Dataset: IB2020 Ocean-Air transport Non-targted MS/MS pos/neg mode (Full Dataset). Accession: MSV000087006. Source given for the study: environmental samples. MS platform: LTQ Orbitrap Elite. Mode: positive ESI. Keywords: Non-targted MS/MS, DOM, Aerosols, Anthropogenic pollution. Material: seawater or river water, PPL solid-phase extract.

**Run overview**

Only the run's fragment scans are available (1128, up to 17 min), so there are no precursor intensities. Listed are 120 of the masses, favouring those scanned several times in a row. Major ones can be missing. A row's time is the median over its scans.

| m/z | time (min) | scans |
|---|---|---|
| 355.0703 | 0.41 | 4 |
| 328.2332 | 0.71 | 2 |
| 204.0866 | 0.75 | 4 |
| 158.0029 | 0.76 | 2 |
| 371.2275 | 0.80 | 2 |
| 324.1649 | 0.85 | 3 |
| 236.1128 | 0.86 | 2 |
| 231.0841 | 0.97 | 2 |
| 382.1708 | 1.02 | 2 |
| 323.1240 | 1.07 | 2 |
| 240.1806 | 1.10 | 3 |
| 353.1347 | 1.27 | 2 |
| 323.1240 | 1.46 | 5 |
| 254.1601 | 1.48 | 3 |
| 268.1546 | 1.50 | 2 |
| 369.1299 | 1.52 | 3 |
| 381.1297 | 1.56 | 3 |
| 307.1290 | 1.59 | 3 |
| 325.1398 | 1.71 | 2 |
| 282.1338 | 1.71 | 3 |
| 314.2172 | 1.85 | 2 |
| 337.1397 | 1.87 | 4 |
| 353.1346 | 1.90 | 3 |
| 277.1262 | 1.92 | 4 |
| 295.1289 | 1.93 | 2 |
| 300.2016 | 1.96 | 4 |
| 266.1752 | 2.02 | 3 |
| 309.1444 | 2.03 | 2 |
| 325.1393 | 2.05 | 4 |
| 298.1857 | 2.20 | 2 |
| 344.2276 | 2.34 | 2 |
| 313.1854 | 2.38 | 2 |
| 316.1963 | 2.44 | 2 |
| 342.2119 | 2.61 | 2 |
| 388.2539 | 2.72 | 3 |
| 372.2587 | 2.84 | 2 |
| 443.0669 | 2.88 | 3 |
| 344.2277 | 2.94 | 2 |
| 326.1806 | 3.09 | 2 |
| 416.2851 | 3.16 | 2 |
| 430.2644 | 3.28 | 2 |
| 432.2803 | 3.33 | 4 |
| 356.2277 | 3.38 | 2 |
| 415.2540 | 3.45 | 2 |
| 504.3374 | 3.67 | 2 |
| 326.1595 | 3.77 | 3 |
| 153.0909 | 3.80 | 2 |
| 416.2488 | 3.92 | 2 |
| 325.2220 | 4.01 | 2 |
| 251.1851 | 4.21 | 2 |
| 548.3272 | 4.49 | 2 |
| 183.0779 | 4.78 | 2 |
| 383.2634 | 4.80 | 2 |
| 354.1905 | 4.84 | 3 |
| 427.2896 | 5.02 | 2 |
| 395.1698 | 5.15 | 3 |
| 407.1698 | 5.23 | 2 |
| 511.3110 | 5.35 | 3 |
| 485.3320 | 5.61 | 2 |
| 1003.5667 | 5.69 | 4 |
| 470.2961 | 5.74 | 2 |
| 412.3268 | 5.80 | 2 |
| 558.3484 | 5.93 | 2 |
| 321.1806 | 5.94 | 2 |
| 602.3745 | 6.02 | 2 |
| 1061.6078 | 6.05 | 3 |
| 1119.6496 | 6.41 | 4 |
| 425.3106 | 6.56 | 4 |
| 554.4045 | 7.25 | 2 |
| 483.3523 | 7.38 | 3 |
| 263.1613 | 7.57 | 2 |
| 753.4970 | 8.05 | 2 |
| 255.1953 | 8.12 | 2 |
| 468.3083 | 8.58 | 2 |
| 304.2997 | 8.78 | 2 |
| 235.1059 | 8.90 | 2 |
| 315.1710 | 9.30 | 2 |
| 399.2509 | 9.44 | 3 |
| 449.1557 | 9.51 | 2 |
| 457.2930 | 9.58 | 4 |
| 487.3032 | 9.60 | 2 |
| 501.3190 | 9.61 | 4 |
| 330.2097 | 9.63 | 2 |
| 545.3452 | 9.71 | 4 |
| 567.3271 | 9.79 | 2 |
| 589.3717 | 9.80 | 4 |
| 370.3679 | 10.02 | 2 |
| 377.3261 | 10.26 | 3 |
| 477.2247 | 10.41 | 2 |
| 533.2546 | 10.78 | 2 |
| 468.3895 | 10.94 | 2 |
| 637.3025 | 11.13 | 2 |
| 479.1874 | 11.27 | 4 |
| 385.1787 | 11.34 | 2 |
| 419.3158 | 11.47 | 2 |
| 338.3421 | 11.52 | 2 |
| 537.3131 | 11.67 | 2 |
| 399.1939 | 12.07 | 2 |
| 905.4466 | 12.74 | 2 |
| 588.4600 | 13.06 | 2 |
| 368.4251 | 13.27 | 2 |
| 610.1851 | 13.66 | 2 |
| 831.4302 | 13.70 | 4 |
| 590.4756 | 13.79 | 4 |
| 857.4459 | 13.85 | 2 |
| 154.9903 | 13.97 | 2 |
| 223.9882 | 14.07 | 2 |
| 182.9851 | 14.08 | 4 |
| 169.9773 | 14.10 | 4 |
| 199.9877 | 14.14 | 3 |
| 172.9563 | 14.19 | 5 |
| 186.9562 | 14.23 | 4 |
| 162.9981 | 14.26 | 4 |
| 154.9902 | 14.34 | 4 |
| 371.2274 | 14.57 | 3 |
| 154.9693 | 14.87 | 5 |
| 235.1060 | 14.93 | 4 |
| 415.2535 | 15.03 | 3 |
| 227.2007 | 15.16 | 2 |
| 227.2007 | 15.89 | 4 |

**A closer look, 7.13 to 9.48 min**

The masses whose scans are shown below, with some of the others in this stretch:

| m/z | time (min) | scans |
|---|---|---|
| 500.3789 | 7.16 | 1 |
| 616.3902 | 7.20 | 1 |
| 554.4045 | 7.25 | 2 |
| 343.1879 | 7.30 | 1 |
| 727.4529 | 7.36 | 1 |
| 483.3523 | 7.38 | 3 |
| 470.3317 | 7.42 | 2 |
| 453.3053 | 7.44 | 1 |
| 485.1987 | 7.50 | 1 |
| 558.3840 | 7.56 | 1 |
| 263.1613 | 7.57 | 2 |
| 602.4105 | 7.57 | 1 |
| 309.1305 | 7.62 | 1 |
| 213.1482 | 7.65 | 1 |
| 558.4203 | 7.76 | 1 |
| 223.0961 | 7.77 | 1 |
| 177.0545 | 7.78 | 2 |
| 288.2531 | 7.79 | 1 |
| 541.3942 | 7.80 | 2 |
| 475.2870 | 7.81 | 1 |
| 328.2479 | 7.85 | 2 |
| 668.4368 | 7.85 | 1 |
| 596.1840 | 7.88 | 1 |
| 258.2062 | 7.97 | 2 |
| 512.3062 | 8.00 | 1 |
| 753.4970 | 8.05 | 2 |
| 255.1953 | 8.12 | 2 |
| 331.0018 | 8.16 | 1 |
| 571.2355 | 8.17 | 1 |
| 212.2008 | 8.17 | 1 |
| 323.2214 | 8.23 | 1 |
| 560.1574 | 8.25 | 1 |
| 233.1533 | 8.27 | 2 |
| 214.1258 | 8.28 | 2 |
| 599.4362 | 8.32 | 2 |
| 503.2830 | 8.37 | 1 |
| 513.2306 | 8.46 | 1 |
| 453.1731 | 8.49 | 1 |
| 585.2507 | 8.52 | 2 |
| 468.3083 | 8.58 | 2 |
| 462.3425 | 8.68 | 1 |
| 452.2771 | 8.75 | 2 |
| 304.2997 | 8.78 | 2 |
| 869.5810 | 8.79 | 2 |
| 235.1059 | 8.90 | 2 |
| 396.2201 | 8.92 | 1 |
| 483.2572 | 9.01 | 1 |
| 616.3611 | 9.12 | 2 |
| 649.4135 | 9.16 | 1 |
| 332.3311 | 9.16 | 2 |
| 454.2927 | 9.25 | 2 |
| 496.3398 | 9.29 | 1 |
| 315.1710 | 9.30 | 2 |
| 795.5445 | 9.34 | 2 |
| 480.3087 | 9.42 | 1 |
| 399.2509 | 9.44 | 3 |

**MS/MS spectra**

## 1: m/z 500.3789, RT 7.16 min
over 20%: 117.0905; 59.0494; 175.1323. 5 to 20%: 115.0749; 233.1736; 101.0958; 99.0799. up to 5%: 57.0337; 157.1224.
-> Likely PPG (8), CC(O)COC(C)COC(C)COC(C)COC(C)COC(C)COC(C)COC(C)CO (C24H50O9, [M+NH4]+). Class: Organooxygen compounds.
Assigned peaks: 57.0337 = C3H5O+ | 59.0494 = C3H7O+ | 99.0799 = C6H11O+ | 101.0958 = C6H13O+ | 115.0749 = C6H11O2+ | 117.0905 = C6H13O2+ | 157.1224 = C9H17O2+ | 175.1323 = C9H19O3+ | 233.1736 = C12H25O4+
Chance of each structure for C24H50O9 [M+NH4]+: PPG (8), CC(O)COC(C)COC(C)COC(C)COC(C)COC(C)COC(C)COC(C)CO, p=0.71 | CC(O)COC(C)COC(C)COC(C)COCC(C)OCC(C)OCC(C)OCC(C)O, p=0.06 | not listed, p=0.23

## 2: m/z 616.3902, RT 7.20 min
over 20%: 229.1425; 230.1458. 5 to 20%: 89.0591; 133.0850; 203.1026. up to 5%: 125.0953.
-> Likely formula C28H54O13 ([M+NH4]+, ion C28H58NO13+). A better scan would help confirm this.
Assigned peaks: 89.0591 = C4H9O2+ | 125.0953 = C8H13O+ | 133.0850 = C6H13O3+ | 229.1425 = C12H21O4+
Chance of each structure for C28H54O13 [M+NH4]+: O=C(CCCCCCCCC(=O)OCCOCCOCCOCCOCCO)OCCOCCOCCOCCO (in silico), p=0.08 | O=C(O)CCCCCCCCC(=O)OCCOCCOCCOCCOCCOCCOCCOCCOCCO (in silico), p=0.07 | not listed, p=0.85

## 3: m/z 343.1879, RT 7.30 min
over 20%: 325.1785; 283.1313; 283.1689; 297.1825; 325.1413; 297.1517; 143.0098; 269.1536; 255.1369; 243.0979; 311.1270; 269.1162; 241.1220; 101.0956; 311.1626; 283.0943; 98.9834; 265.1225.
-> Probably not a sample metabolite as such: calcium adduct ion, CaC13H32N2O4Na+.

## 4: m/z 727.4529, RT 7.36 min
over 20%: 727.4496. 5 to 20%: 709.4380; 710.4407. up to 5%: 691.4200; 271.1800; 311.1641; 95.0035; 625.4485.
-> Likely formula C41H62N2O9 ([M+H]+, ion C41H63N2O9+). A better scan would help confirm this.
Assigned peaks: 271.1800 = C17H23N2O+ | 311.1641 = C20H23O3+ | 709.4380 = C41H61N2O8+ loss of H2O | 727.4496 = C41H63N2O9+ (precursor)

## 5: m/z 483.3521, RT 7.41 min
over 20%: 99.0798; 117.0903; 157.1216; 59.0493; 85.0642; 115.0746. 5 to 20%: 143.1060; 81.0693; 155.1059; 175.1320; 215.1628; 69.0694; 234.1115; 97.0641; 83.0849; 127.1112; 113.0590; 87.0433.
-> [M+H]+ of C24H50O9; probably PPG (8), CC(O)COC(C)COC(C)COC(C)COC(C)COC(C)COC(C)COC(C)CO or a near isomer. Class: Organooxygen compounds.
Assigned peaks: 59.0493 = C3H7O+ | 69.0694 = C5H9+ | 81.0693 = C6H9+ | 83.0849 = C6H11+ | 85.0642 = C5H9O+ | 87.0433 = C4H7O2+ | 97.0641 = C6H9O+ | 99.0798 = C6H11O+ | 113.0590 = C6H9O2+ | 115.0746 = C6H11O2+ | 117.0903 = C6H13O2+ | 127.1112 = C8H15O+ | 143.1060 = C8H15O2+ | 155.1059 = C9H15O2+ | 157.1216 = C9H17O2+ | 175.1320 = C9H19O3+ | 215.1628 = C12H23O3+
Chance of each structure for C24H50O9 [M+H]+: PPG (8), CC(O)COC(C)COC(C)COC(C)COC(C)COC(C)COC(C)COC(C)CO, p=0.18 | not listed, p=0.82

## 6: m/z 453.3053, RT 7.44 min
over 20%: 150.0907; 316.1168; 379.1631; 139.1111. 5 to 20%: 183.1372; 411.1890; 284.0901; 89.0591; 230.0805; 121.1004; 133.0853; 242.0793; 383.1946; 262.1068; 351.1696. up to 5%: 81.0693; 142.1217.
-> Composition C22H45O9+; not identified further. A better scan would help confirm this. Some main peaks are unassigned, so the spectrum may be mixed.

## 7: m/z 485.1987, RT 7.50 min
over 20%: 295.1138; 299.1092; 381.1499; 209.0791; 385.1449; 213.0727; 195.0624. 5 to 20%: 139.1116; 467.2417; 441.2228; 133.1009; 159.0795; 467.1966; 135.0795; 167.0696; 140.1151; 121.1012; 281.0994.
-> Best ion formula, uncertain: C21H34NaO11+.
Assigned peaks: 121.1012 = C9H13+ | 133.1009 = C10H13+ | 135.0795 = C9H11O+ | 139.1116 = C9H15O+ | 159.0795 = C11H11O+ | 167.0696 = C9H11O3+ | 195.0624 = C8H12NaO4+ | 209.0791 = C11H13O4+ | 213.0727 = C8H14NaO5+ | 281.0994 = C12H18NaO6+ | 295.1138 = C13H20NaO6+ | 299.1092 = C12H20NaO7+ | 381.1499 = C17H26NaO8+ | 385.1449 = C16H26NaO9+

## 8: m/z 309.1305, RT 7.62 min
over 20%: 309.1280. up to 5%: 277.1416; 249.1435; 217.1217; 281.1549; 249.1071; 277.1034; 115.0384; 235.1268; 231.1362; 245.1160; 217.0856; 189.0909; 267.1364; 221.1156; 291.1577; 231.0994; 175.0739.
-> Composition C14H22NaO6+; not identified further. This ion alone may not settle the call.

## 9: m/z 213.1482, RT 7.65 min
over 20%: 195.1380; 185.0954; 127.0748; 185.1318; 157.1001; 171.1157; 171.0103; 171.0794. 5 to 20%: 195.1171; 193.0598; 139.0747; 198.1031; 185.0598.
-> Likely formula C12H20O3 ([M+H]+, ion C12H21O3+).

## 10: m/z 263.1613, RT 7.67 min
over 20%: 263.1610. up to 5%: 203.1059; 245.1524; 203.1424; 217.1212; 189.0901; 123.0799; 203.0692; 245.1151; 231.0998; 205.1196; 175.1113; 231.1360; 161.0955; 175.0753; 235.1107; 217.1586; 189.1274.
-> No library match. No formula scored well. By mass alone: 123.0799 C8H11O+.

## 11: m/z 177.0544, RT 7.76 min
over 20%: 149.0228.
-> Tentatively Monoethyl phthalate, CCOC(=O)c1ccccc1C(=O)O (C10H10O4, [M+H-H2O]+).
Assigned peaks: 149.0228 = C8H5O3+ loss of C2H4
Chance of each structure for C10H10O4 [M+H-H2O]+: Monoethyl phthalate, CCOC(=O)c1ccccc1C(=O)O, p=0.63 | not listed, p=0.37

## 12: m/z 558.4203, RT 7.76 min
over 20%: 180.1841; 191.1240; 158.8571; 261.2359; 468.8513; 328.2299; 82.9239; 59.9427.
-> Best ion formula, uncertain: C27H60NO10+. A better scan would help confirm this.

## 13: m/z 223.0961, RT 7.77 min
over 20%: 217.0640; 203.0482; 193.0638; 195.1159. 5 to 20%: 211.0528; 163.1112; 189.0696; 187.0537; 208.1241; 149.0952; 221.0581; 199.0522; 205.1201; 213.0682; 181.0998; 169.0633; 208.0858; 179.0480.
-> Composition C12H15O4+; not identified further. A better scan would help confirm this.

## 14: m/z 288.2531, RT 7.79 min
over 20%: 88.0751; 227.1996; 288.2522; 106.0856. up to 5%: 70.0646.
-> Tentatively Lauryl diethanolamide, CCCCCCCCCCCC(=O)N(CCO)CCO or a related isomer (C16H33NO3, [M+H]+). Class: Fatty Acyls.
Assigned peaks: 70.0646 = C4H8N+ | 88.0751 = C4H10NO+ | 106.0856 = C4H12NO2+ | 227.1996 = C14H27O2+ loss of C2H7NO | 288.2522 = C16H34NO3+ (precursor)

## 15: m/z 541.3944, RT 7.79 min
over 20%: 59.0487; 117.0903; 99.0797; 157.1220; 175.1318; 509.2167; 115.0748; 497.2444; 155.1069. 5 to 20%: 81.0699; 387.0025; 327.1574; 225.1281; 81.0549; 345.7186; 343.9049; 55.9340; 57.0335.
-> Likely PPG (9), CC(O)COC(C)COC(C)COC(C)COC(C)COC(C)COC(C)COC(C)COC(C)CO (C27H56O10, [M+H]+). Class: Organooxygen compounds.
Assigned peaks: 57.0335 = C3H5O+ | 59.0487 = C3H7O+ | 81.0699 = C6H9+ | 99.0797 = C6H11O+ | 115.0748 = C6H11O2+ | 117.0903 = C6H13O2+ | 155.1069 = C9H15O2+ | 157.1220 = C9H17O2+ | 175.1318 = C9H19O3+
Chance of each structure for C27H56O10 [M+H]+: PPG (9), CC(O)COC(C)COC(C)COC(C)COC(C)COC(C)COC(C)COC(C)COC(C)CO, p=0.85 | not listed, p=0.15

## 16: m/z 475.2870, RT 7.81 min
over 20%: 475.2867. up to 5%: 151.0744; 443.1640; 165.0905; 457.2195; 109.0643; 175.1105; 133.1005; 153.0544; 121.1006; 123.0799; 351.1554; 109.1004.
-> Best ion formula, uncertain: C22H44NaO9+. This ion alone may not settle the call.
Assigned peaks: 109.0643 = C7H9O+ | 109.1004 = C8H13+ | 121.1006 = C9H13+ | 123.0799 = C8H11O+ | 133.1005 = C10H13+ | 151.0744 = C9H11O2+ | 153.0544 = C8H9O3+ | 165.0905 = C10H13O2+ | 175.1105 = C12H15O+ | 475.2867 = C22H44NaO9+ (precursor)

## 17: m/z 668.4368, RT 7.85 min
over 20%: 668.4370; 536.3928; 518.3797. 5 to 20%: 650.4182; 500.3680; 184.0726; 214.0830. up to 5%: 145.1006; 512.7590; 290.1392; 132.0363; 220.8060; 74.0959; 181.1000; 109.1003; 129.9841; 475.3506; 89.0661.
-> Best ion formula, uncertain: C36H62NO10+. This spectrum alone may not be enough to confirm it.
Assigned peaks: 74.0959 = C4H12N+ | 109.1003 = C8H13+ | 145.1006 = C11H13+ | 181.1000 = C14H13+ | 536.3928 = C31H54NO6+ | 668.4370 = C36H62NO10+ (precursor)

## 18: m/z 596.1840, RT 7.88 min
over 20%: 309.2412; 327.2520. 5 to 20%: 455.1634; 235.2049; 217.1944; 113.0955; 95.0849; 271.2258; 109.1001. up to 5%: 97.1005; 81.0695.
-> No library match. No formula scored well. Precursor loses C2H8NO4P to 455.1634. By mass alone: 113.0955 C7H13O+, 95.0849 C7H11+.

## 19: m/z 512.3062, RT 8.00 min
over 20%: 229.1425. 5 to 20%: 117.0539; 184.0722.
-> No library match. Candidate ion formulas, none certain: C23H46NO11+, score 0.89. If right, neutral C23H42O11, [M+NH4]+. If C23H46NO11+: fragment formulas: 229.1425 C12H21O4+, 117.0539 C5H9O3+.

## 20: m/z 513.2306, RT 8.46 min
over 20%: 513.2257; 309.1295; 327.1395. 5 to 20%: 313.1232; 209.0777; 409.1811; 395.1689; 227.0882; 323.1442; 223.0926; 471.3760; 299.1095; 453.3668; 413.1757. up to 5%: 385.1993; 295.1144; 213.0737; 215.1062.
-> Likely formula C23H38O11 ([M+Na]+, ion C23H38NaO11+).
Assigned peaks: 209.0777 = C9H14NaO4+ | 215.1062 = C14H15O2+ | 223.0926 = C10H16NaO4+ | 227.0882 = C9H16NaO5+ | 295.1144 = C13H20NaO6+ | 299.1095 = C12H20NaO7+ | 309.1295 = C14H22NaO6+ | 323.1442 = C15H24NaO6+ | 327.1395 = C14H24NaO7+ | 395.1689 = C20H27O8+ | 409.1811 = C19H30NaO8+ | 413.1757 = C18H30NaO9+ | 513.2257 = C23H38NaO11+ (precursor)

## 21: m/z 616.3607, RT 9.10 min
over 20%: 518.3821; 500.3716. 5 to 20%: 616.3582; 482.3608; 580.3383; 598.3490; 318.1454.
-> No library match. Candidate ion formulas, none certain: C33H55KNO7+, score 0.40. Precursor loses H3PO4 to 518.3821.

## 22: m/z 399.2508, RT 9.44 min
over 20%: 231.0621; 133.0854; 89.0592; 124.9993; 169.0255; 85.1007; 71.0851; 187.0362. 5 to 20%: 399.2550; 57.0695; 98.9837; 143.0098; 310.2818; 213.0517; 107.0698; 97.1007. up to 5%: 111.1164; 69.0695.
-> Tentatively 2-[2-(2-dodecoxyethoxy)ethoxy]ethyl dihydrogen phosphate, CCCCCCCCCCCCOCCOCCOCCOP(=O)(O)O or a related isomer (C18H39O7P, [M+H]+). Class: Organic phosphoric acids and derivatives.
Assigned peaks: 57.0695 = C4H9+ | 69.0695 = C5H9+ | 71.0851 = C5H11+ | 85.1007 = C6H13+ | 89.0592 = C4H9O2+ | 97.1007 = C7H13+ | 98.9837 = H4O4P+ | 107.0698 = C4H11O3+ | 111.1164 = C8H15+ | 124.9993 = C2H6O4P+ | 133.0854 = C6H13O3+ | 143.0098 = C2H8O5P+ | 169.0255 = C4H10O5P+ | 187.0362 = C4H12O6P+ | 213.0517 = C6H14O6P+ | 231.0621 = C6H16O7P+
Chance of each structure for C18H39O7P [M+H]+: 2-[2-(2-dodecoxyethoxy)ethoxy]ethyl dihydrogen phosphate, CCCCCCCCCCCCOCCOCCOCCOP(=O)(O)O, p=0.39 | not listed, p=0.61

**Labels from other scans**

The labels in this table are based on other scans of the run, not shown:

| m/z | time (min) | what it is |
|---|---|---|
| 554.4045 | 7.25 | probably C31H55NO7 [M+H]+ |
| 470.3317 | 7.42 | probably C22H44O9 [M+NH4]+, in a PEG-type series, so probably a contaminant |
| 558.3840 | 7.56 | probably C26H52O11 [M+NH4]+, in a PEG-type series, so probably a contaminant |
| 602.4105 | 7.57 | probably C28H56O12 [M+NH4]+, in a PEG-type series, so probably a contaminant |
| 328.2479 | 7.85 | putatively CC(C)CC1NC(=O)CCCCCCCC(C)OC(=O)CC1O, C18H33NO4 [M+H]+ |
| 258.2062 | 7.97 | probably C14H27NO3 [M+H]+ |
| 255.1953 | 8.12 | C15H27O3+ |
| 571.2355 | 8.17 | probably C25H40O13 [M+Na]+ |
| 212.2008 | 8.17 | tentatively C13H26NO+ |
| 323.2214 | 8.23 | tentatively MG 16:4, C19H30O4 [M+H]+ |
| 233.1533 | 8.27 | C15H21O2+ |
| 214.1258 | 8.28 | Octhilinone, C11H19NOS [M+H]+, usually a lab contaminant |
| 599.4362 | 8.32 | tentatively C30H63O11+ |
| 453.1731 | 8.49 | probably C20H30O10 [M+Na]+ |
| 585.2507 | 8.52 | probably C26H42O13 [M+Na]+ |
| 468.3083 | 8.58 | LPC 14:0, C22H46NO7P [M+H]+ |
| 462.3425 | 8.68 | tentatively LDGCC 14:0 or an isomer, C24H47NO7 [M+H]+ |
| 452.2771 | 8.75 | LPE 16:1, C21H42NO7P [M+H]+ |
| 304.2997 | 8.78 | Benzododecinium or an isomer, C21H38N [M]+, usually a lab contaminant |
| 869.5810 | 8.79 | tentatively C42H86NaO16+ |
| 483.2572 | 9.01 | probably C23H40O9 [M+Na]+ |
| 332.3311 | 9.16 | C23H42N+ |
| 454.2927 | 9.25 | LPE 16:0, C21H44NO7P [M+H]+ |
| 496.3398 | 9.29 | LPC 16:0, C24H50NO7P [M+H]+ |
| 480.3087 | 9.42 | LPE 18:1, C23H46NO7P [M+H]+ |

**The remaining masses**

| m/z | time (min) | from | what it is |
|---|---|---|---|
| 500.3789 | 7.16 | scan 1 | likely PPG (8), C24H50O9 [M+NH4]+, usually a lab contaminant |
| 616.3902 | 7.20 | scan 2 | probably C28H54O13 [M+NH4]+ |
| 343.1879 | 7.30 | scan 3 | probably a calcium adduct ion |
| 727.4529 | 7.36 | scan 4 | probably C41H62N2O9 [M+H]+ |
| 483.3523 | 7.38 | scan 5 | likely PPG (8) or an isomer, C24H50O9 [M+H]+, usually a lab contaminant |
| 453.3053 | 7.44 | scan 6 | probably C22H45O9+ (the spectrum may be mixed) |
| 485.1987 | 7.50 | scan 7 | tentatively C21H34NaO11+ |
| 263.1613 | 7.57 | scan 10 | not assigned |
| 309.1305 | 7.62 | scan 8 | probably C14H22NaO6+ |
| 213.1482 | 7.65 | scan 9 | probably C12H20O3 [M+H]+ |
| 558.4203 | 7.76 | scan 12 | tentatively C27H60NO10+ |
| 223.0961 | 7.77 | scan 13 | probably C12H15O4+ |
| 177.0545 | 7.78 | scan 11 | tentatively Monoethyl phthalate, C10H10O4 [M+H-H2O]+, usually a lab contaminant |
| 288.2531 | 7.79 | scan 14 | tentatively Lauryl diethanolamide or an isomer, C16H33NO3 [M+H]+, usually a lab contaminant |
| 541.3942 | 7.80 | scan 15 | likely PPG (9), C27H56O10 [M+H]+, usually a lab contaminant |
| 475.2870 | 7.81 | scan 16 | tentatively C22H44NaO9+ |
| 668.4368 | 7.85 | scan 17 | tentatively C36H62NO10+ |
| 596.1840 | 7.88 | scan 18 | not assigned |
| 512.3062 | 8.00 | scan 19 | not assigned |
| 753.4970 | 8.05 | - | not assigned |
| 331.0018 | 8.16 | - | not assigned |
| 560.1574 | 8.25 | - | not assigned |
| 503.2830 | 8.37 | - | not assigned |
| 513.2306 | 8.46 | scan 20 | probably C23H38O11 [M+Na]+ |
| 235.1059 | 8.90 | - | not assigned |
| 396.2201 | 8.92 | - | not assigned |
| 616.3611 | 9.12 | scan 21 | not assigned |
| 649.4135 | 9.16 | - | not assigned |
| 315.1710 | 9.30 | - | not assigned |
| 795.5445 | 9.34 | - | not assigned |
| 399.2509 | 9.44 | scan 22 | tentatively 2-[2-(2-dodecoxyethoxy)ethoxy]ethyl dihydrogen phosphate or an isomer, C18H39O7P [M+H]+, usually a lab contaminant |